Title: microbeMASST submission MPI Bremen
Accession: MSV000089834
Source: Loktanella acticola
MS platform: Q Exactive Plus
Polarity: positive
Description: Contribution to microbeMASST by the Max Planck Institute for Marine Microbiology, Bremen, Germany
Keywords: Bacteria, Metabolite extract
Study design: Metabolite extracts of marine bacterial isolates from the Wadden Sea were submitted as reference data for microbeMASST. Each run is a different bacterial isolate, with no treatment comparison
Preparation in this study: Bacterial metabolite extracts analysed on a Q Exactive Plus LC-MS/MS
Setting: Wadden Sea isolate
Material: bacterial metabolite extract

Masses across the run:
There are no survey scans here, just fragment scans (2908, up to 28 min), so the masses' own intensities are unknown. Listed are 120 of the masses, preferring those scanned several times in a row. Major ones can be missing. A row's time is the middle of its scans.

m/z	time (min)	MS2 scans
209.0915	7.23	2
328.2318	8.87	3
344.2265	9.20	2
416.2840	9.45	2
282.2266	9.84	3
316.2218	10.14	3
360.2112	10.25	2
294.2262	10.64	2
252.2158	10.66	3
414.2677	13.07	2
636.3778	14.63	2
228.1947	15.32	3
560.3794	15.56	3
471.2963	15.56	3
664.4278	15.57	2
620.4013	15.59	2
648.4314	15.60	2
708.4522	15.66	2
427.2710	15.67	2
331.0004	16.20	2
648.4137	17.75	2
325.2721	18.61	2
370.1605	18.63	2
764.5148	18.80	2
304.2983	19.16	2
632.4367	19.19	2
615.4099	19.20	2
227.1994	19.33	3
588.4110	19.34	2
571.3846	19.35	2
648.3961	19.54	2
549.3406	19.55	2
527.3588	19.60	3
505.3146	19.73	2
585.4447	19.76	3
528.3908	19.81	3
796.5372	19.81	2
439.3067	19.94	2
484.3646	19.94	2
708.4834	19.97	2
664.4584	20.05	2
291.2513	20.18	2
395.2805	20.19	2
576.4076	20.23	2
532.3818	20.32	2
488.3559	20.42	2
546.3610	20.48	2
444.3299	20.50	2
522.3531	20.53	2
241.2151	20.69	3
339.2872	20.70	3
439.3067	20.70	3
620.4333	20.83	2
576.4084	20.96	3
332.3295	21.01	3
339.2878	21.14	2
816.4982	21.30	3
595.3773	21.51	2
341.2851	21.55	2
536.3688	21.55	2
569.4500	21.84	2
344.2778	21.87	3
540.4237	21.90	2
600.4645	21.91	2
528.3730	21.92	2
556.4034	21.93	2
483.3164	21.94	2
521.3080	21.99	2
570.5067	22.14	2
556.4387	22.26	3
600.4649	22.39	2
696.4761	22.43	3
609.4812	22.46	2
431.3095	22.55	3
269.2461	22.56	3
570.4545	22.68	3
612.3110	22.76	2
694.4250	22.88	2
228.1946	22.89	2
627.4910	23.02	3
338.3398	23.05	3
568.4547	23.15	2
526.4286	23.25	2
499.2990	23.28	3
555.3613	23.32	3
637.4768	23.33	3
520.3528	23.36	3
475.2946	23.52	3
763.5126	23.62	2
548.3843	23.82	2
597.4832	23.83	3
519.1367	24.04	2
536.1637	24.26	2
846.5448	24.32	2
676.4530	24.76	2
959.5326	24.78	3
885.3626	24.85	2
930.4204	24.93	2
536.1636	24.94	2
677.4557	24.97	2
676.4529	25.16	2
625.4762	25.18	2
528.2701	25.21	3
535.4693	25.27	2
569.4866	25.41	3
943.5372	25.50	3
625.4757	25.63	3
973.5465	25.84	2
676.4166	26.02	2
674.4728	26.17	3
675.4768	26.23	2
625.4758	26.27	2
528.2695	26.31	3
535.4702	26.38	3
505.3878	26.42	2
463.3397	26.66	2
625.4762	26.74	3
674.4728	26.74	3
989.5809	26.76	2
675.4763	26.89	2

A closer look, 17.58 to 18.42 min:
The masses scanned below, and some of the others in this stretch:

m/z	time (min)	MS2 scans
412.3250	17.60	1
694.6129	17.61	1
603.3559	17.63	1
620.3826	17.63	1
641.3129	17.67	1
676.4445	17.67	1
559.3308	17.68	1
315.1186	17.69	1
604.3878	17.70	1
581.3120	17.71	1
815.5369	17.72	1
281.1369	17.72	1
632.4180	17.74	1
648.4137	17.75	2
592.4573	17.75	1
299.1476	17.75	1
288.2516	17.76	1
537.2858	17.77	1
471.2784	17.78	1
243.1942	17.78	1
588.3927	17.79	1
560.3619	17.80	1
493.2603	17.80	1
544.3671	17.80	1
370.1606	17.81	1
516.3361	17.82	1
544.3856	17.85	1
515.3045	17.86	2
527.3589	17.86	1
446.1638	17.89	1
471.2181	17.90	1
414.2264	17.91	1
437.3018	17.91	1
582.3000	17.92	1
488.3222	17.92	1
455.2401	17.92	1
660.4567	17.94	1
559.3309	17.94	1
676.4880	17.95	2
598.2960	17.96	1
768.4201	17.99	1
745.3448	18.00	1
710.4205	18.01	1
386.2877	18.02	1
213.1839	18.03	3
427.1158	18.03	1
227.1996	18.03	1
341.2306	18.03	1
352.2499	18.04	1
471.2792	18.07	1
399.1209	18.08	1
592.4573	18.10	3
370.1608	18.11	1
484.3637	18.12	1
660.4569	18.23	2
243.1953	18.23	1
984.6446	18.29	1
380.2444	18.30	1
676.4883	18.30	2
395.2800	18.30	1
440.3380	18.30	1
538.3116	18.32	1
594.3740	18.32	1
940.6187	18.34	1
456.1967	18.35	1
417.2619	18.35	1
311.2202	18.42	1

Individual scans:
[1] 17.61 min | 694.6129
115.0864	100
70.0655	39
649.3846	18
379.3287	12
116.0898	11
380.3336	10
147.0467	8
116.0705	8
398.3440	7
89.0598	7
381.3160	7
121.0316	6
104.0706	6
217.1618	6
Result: [M+H]+ of C42H80N2O5; a weak lead is CCCCCCCCCC=CCCCCCCCCCC(=O)OC(CCCCCCCC)CCCCCCC(=O)NC(CCCN)C(=O)O or something close to it. What was isolated is the M+1 isotope of that ion.

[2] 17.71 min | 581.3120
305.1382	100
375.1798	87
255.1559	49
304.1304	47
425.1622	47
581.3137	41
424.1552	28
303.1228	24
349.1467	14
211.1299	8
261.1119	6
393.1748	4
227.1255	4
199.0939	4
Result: No annotation.

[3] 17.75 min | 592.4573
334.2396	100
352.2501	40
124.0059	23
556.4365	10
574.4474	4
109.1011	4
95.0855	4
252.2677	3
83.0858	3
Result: Likely formula C32H65NO6S ([M+H]+, ion C32H66NO6S+). Likely class: Fatty Acyls.
Possible structures for C32H65NO6S [M+H]+ (probability): CC(C)CCCCCCCCCCCC(O)C(CS(=O)(=O)O)NC(=O)C(O)CCCCCCCCCCC(C)C: 0.23; CCCCCCCCCCCCCCC(O)C(CS(=O)(=O)O)NC(=O)C(O)CCCCCCCCCCCCC: 0.03; none of these: 0.74
Fragment ions: 574.4474 = C32H64NO5S+; 556.4365 = C32H62NO4S+; 352.2501 = C17H38NO4S+; 334.2396 = C17H36NO3S+; 124.0059 = C2H6NO3S+; 109.1011 = C8H13+; 95.0855 = C7H11+

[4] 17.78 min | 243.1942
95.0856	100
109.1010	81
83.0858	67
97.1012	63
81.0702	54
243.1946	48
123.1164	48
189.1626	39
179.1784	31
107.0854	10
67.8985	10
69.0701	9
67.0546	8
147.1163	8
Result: Likely formula C14H26O3 ([M+H]+, ion C14H27O3+).
Possible structures for C14H26O3 [M+H]+ (probability): 13-keto myristic acid, CC(=O)CCCCCCCCCCCC(=O)O: 0.12; none of these: 0.88
Fragment ions: 243.1946 = C14H27O3+ (precursor); 189.1626 = C14H21+; 179.1784 = C13H23+; 147.1163 = C11H15+; 123.1164 = C9H15+; 109.1010 = C8H13+; 107.0854 = C8H11+; 97.1012 = C7H13+; 95.0856 = C7H11+; 83.0858 = C6H11+; 81.0702 = C6H9+; 69.0701 = C5H9+; 67.0546 = C5H7+

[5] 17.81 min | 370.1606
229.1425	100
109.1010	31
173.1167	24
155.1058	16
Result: Composition C14H29NO8P+; not identified further. Likely class: Glycerophospholipids.
Fragment ions: 229.1425 = C12H21O4+; 173.1167 = C9H17O3+; 155.1058 = C9H15O2+; 109.1010 = C8H13+

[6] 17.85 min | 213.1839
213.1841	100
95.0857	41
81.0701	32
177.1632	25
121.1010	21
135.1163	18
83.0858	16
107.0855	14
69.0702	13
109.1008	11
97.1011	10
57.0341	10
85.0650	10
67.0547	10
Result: Likely formula C13H24O2 ([M+H]+, ion C13H25O2+).
Fragment ions: 213.1841 = C13H25O2+ (precursor); 177.1632 = C13H21+; 135.1163 = C10H15+; 109.1008 = C8H13+; 107.0855 = C8H11+; 97.1011 = C7H13+; 95.0857 = C7H11+; 85.0650 = C5H9O+; 83.0858 = C6H11+; 81.0701 = C6H9+; 69.0702 = C5H9+; 67.0547 = C5H7+; 57.0341 = C3H5O+

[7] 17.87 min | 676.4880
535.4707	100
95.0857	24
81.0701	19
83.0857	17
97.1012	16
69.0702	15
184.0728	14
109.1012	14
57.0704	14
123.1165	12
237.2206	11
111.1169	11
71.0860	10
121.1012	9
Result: Composition C36H71NO8P+; not identified further. Likely class: Glycerophospholipids.
Fragment ions: 535.4707 = C34H63O4+; 237.2206 = C16H29O+; 184.0728 = C5H15NO4P+; 123.1165 = C9H15+; 121.1012 = C9H13+; 111.1169 = C8H15+; 109.1012 = C8H13+; 97.1012 = C7H13+; 95.0857 = C7H11+; 83.0857 = C6H11+; 81.0701 = C6H9+; 71.0860 = C5H11+; 69.0702 = C5H9+; 57.0704 = C4H9+

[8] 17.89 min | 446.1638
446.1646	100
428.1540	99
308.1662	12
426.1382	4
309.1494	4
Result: Tentative formulas, best first: C22H29N3O3PS+ 0.13. Precursor loses H2O to 428.1540.

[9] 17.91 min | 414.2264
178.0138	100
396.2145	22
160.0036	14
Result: Tentative formulas, best first: C19H37NNaO5S+ 0.13.

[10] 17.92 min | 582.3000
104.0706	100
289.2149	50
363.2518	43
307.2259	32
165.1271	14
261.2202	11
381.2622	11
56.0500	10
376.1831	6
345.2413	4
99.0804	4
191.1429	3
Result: Tentative formulas, best first: C31H45NNaO8+ 0.11. Low-mass fragments fit 165.1271 C11H17O+, 104.0706 C4H10NO2+.

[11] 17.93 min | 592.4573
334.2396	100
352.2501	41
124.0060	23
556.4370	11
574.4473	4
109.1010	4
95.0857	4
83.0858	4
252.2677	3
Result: Likely formula C32H65NO6S ([M+H]+, ion C32H66NO6S+).
Possible structures for C32H65NO6S [M+H]+ (probability): CC(C)CCCCCCCCCCCC(O)C(CS(=O)(=O)O)NC(=O)C(O)CCCCCCCCCCC(C)C: 0.23; CCCCCCCCCCCCCCC(O)C(CS(=O)(=O)O)NC(=O)C(O)CCCCCCCCCCCCC: 0.03; none of these: 0.74
Fragment ions: 574.4473 = C32H64NO5S+; 556.4370 = C32H62NO4S+; 352.2501 = C17H38NO4S+; 334.2396 = C17H36NO3S+; 124.0060 = C2H6NO3S+

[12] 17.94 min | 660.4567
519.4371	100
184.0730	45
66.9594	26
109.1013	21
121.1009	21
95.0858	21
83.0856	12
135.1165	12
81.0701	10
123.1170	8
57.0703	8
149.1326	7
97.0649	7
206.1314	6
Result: Composition C35H67NO8P+; not identified further. Likely class: Glycerophospholipids.
Fragment ions: 184.0730 = C5H15NO4P+; 149.1326 = C11H17+; 135.1165 = C10H15+; 123.1170 = C9H15+; 121.1009 = C9H13+; 109.1013 = C8H13+; 97.0649 = C6H9O+; 95.0858 = C7H11+; 83.0856 = C6H11+; 81.0701 = C6H9+; 57.0703 = C4H9+

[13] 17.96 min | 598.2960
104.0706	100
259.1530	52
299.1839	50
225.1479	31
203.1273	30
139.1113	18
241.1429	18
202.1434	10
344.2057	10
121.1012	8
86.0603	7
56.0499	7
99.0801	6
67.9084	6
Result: Tentative formulas, best first: C31H45NNaO9+ 0.25. Low-mass fragments fit 139.1113 C9H15O+, 121.1012 C9H13+, 104.0706 C4H10NO2+, 99.0801 C6H11O+, 86.0603 C4H8NO+, 56.0499 C3H6N+.

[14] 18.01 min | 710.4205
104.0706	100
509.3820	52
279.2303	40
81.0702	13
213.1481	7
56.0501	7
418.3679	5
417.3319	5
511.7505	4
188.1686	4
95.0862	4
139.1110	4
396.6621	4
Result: Low-mass fragments fit 104.0706 C4H10NO2+, 81.0702 C6H9+.

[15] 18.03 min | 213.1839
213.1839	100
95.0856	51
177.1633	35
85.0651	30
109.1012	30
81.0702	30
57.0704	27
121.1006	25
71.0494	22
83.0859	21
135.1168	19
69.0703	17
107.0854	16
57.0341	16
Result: Likely formula C13H24O2 ([M+H]+, ion C13H25O2+).
Fragment ions: 213.1839 = C13H25O2+ (precursor); 177.1633 = C13H21+; 135.1168 = C10H15+; 109.1012 = C8H13+; 107.0854 = C8H11+; 95.0856 = C7H11+; 85.0651 = C5H9O+; 83.0859 = C6H11+; 81.0702 = C6H9+; 71.0494 = C4H7O+; 69.0703 = C5H9+; 57.0704 = C4H9+; 57.0341 = C3H5O+

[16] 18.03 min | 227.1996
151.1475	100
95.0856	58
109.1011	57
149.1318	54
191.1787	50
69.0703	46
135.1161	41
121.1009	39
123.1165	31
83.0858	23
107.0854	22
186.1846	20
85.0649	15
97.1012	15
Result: Likely formula C14H26O2 ([M+H]+, ion C14H27O2+).
Fragment ions: 191.1787 = C14H23+; 151.1475 = C11H19+; 149.1318 = C11H17+; 123.1165 = C9H15+; 121.1009 = C9H13+; 109.1011 = C8H13+; 107.0854 = C8H11+; 97.1012 = C7H13+; 95.0856 = C7H11+; 85.0649 = C5H9O+; 83.0858 = C6H11+; 69.0703 = C5H9+

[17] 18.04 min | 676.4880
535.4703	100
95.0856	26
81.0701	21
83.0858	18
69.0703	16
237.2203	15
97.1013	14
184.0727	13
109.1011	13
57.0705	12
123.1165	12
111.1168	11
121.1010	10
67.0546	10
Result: Composition C36H71NO8P+; not identified further.
Fragment ions: 535.4703 = C34H63O4+; 237.2203 = C16H29O+; 184.0727 = C5H15NO4P+; 123.1165 = C9H15+; 121.1010 = C9H13+; 111.1168 = C8H15+; 109.1011 = C8H13+; 97.1013 = C7H13+; 95.0856 = C7H11+; 83.0858 = C6H11+; 81.0701 = C6H9+; 69.0703 = C5H9+; 67.0546 = C5H7+; 57.0705 = C4H9+

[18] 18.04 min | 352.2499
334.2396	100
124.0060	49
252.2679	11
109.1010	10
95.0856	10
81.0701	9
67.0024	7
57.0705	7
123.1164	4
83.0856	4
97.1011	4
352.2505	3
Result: Composition C17H38NO4S+; not identified further.
Fragment ions: 352.2505 = C17H38NO4S+ (precursor); 334.2396 = C17H36NO3S+; 252.2679 = C17H34N+; 124.0060 = C2H6NO3S+; 123.1164 = C9H15+; 109.1010 = C8H13+; 95.0856 = C7H11+; 81.0701 = C6H9+; 57.0705 = C4H9+

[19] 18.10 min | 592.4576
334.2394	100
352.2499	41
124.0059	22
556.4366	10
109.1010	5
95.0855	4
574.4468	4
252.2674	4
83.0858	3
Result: Likely formula C32H65NO6S ([M+H]+, ion C32H66NO6S+).
Possible structures for C32H65NO6S [M+H]+ (probability): CC(C)CCCCCCCCCCCC(O)C(CS(=O)(=O)O)NC(=O)C(O)CCCCCCCCCCC(C)C: 0.23; CCCCCCCCCCCCCCC(O)C(CS(=O)(=O)O)NC(=O)C(O)CCCCCCCCCCCCC: 0.03; none of these: 0.74
Fragment ions: 556.4366 = C32H62NO4S+; 352.2499 = C17H38NO4S+; 334.2394 = C17H36NO3S+; 124.0059 = C2H6NO3S+; 109.1010 = C8H13+; 95.0855 = C7H11+

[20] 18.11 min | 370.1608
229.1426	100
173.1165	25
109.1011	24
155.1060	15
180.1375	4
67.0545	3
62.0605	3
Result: Composition C14H29NO8P+; not identified further.
Fragment ions: 229.1426 = C12H21O4+; 173.1165 = C9H17O3+; 155.1060 = C9H15O2+; 109.1011 = C8H13+

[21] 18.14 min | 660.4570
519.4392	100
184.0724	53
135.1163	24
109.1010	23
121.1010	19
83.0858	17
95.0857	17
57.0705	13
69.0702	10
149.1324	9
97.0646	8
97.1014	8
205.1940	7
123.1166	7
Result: Composition C35H67NO8P+; not identified further.
Fragment ions: 519.4392 = C33H59O4+; 205.1940 = C15H25+; 184.0724 = C5H15NO4P+; 149.1324 = C11H17+; 135.1163 = C10H15+; 123.1166 = C9H15+; 121.1010 = C9H13+; 109.1010 = C8H13+; 97.1014 = C7H13+; 97.0646 = C6H9O+; 95.0857 = C7H11+; 83.0858 = C6H11+; 69.0702 = C5H9+; 57.0705 = C4H9+

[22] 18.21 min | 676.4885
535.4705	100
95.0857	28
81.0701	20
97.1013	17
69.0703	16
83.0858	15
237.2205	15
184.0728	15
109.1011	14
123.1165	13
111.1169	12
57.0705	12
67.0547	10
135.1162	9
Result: Composition C36H71NO8P+; not identified further.
Fragment ions: 535.4705 = C34H63O4+; 237.2205 = C16H29O+; 184.0728 = C5H15NO4P+; 135.1162 = C10H15+; 123.1165 = C9H15+; 111.1169 = C8H15+; 109.1011 = C8H13+; 97.1013 = C7H13+; 95.0857 = C7H11+; 83.0858 = C6H11+; 81.0701 = C6H9+; 69.0703 = C5H9+; 67.0547 = C5H7+; 57.0705 = C4H9+

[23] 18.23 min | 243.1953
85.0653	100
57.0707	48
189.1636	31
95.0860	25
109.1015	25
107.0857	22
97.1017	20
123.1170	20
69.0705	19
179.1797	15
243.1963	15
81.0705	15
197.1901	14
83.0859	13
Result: Likely formula C14H26O3 ([M+H]+, ion C14H27O3+). Likely class: Fatty Acyls.
Possible structures for C14H26O3 [M+H]+ (probability): 10-keto myristic acid, CCCCC(=O)CCCCCCCCC(=O)O: 0.16; none of these: 0.84
Fragment ions: 243.1963 = C14H27O3+ (precursor); 197.1901 = C13H25O+; 189.1636 = C14H21+; 179.1797 = C13H23+; 123.1170 = C9H15+; 109.1015 = C8H13+; 107.0857 = C8H11+; 97.1017 = C7H13+; 95.0860 = C7H11+; 85.0653 = C5H9O+; 83.0859 = C6H11+; 81.0705 = C6H9+; 69.0705 = C5H9+; 57.0707 = C4H9+

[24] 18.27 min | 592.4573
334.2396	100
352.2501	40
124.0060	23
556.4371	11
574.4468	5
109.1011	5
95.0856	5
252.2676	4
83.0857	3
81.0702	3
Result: Likely formula C32H65NO6S ([M+H]+, ion C32H66NO6S+). Likely class: Fatty Acyls.
Possible structures for C32H65NO6S [M+H]+ (probability): CC(C)CCCCCCCCCCCC(O)C(CS(=O)(=O)O)NC(=O)C(O)CCCCCCCCCCC(C)C: 0.23; CCCCCCCCCCCCCCC(O)C(CS(=O)(=O)O)NC(=O)C(O)CCCCCCCCCCCCC: 0.03; none of these: 0.74
Fragment ions: 574.4468 = C32H64NO5S+; 556.4371 = C32H62NO4S+; 352.2501 = C17H38NO4S+; 334.2396 = C17H36NO3S+; 124.0060 = C2H6NO3S+; 109.1011 = C8H13+; 95.0856 = C7H11+

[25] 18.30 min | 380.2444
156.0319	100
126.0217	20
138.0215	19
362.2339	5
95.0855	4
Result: Likely formula C18H37NO5S ([M+H]+, ion C18H38NO5S+).
Possible structures for C18H37NO5S [M+H]+ (probability): CCCCCCCCCCCCCCC(=O)N(CO)CCS(=O)(=O)O (in silico): 0.13; none of these: 0.87
Fragment ions: 156.0319 = C3H10NO4S+; 138.0215 = C3H8NO3S+; 126.0217 = C2H8NO3S+

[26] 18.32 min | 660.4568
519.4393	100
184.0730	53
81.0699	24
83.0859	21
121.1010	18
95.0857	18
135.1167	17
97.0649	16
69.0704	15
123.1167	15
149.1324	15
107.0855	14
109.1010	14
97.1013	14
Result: Composition C35H67NO8P+; not identified further.
Fragment ions: 519.4393 = C33H59O4+; 184.0730 = C5H15NO4P+; 149.1324 = C11H17+; 135.1167 = C10H15+; 123.1167 = C9H15+; 121.1010 = C9H13+; 109.1010 = C8H13+; 107.0855 = C8H11+; 97.1013 = C7H13+; 97.0649 = C6H9O+; 95.0857 = C7H11+; 83.0859 = C6H11+; 81.0699 = C6H9+; 69.0704 = C5H9+

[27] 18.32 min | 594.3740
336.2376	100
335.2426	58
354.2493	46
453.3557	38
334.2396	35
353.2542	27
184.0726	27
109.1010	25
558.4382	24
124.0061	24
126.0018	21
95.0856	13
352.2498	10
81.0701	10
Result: Composition C29H57NO9P+; not identified further.
Fragment ions: 453.3557 = C27H49O5+; 336.2376 = C16H34NO6+; 335.2426 = C17H35O6+; 184.0726 = C5H15NO4P+; 109.1010 = C8H13+; 95.0856 = C7H11+; 81.0701 = C6H9+

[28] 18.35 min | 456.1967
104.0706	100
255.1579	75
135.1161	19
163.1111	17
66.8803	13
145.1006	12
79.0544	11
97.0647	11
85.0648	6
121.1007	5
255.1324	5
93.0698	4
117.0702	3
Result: Tentative formulas, best first: C23H31NNaO7+ 0.57; C18H35NO10P+ 0.34. If right, neutral C23H31NO7, [M+Na]+. Assuming C23H31NNaO7+: peaks explained: 255.1579 C14H23O4+, 163.1111 C11H15O+, 145.1006 C11H13+, 135.1161 C10H15+, 121.1007 C9H13+, 104.0706 C4H10NO2+, 97.0647 C6H9O+, 93.0698 C7H9+, 85.0648 C5H9O+, 79.0544 C6H7+.

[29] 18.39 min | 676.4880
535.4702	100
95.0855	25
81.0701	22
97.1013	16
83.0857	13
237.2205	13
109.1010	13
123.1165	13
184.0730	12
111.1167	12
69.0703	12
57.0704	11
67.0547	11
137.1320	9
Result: Composition C36H71NO8P+; not identified further. Likely class: Glycerophospholipids.
Fragment ions: 535.4702 = C34H63O4+; 237.2205 = C16H29O+; 184.0730 = C5H15NO4P+; 137.1320 = C10H17+; 123.1165 = C9H15+; 111.1167 = C8H15+; 109.1010 = C8H13+; 97.1013 = C7H13+; 95.0855 = C7H11+; 83.0857 = C6H11+; 81.0701 = C6H9+; 69.0703 = C5H9+; 67.0547 = C5H7+; 57.0704 = C4H9+

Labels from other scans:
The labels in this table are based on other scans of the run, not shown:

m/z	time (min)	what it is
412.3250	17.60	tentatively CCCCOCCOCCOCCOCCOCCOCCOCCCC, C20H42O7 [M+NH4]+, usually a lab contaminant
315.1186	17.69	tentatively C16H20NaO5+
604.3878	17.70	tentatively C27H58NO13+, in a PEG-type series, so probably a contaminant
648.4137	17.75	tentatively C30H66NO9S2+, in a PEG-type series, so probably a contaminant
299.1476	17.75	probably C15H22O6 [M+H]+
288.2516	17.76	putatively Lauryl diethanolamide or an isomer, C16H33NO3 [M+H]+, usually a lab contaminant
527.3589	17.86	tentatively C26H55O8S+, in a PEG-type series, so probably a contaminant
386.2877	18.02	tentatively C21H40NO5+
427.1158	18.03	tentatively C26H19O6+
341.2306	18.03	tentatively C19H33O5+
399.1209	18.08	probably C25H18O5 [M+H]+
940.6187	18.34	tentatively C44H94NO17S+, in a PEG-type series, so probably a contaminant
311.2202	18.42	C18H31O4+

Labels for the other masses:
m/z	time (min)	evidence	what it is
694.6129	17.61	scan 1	perhaps an isotope peak of C42H81N2O5+
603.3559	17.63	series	likely a PEG-type polymer or detergent, in a series 44.026 Da apart in neutral mass
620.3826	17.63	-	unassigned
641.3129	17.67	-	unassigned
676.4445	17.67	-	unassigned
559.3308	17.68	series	likely a PEG-type polymer or detergent, in a series 44.026 Da apart in neutral mass
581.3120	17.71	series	likely a PEG-type polymer or detergent, in a series 44.026 Da apart in neutral mass
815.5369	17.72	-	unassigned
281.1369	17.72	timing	probably [M+H-H2O]+ of the molecule that gives 299.1476 (C15H22O6)
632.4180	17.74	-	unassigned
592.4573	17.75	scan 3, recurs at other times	probably C32H65NO6S [M+H]+ (perhaps background, or a peak's tail)
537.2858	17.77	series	likely a PEG-type polymer or detergent, in a series 44.026 Da apart in neutral mass
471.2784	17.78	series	likely a PEG-type polymer or detergent, in a series 44.026 Da apart in neutral mass
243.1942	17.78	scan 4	probably C14H26O3 [M+H]+
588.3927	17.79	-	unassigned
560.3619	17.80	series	likely a PEG-type polymer or detergent, in a series 44.026 Da apart in neutral mass
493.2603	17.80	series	likely a PEG-type polymer or detergent, in a series 44.026 Da apart in neutral mass
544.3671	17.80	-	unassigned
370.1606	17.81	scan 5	C14H29NO8P+
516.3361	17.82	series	likely a PEG-type polymer or detergent, in a series 44.026 Da apart in neutral mass
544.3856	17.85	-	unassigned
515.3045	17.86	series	likely a PEG-type polymer or detergent, in a series 44.026 Da apart in neutral mass
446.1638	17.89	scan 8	unassigned
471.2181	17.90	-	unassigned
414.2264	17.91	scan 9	unassigned
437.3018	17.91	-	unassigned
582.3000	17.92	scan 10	unassigned
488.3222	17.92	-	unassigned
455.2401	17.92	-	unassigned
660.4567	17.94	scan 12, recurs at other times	C35H67NO8P+ (perhaps background, or a peak's tail)
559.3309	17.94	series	likely a PEG-type polymer or detergent, in a series 44.026 Da apart in neutral mass
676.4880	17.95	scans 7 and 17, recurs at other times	C36H71NO8P+ (perhaps background, or a peak's tail)
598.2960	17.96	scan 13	unassigned
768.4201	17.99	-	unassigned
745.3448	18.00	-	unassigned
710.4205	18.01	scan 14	unassigned
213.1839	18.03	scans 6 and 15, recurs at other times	probably C13H24O2 [M+H]+ (perhaps background, or a peak's tail)
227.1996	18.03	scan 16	probably C14H26O2 [M+H]+
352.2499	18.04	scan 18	C17H38NO4S+
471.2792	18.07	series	likely a PEG-type polymer or detergent, in a series 44.026 Da apart in neutral mass
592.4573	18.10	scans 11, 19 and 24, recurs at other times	probably C32H65NO6S [M+H]+ (perhaps background, or a peak's tail)
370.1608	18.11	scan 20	C14H29NO8P+
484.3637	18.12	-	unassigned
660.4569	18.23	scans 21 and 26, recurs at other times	C35H67NO8P+ (perhaps background, or a peak's tail)
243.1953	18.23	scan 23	probably C14H26O3 [M+H]+
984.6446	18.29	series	likely a PEG-type polymer or detergent, in a series 44.026 Da apart in neutral mass
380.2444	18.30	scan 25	probably C18H37NO5S [M+H]+
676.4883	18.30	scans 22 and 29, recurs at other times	C36H71NO8P+ (perhaps background, or a peak's tail)
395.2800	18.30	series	likely a PEG-type polymer or detergent, in a series 44.026 Da apart in neutral mass
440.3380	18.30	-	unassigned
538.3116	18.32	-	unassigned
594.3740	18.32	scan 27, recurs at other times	C29H57NO9P+ (perhaps background, or a peak's tail)
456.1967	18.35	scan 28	unassigned
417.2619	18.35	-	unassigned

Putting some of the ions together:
- At 17.75 min, 2 masses probably come from one molecule, C15H22O6: 299.1476 [M+H]+ and 281.1369 [M+H-H2O]+.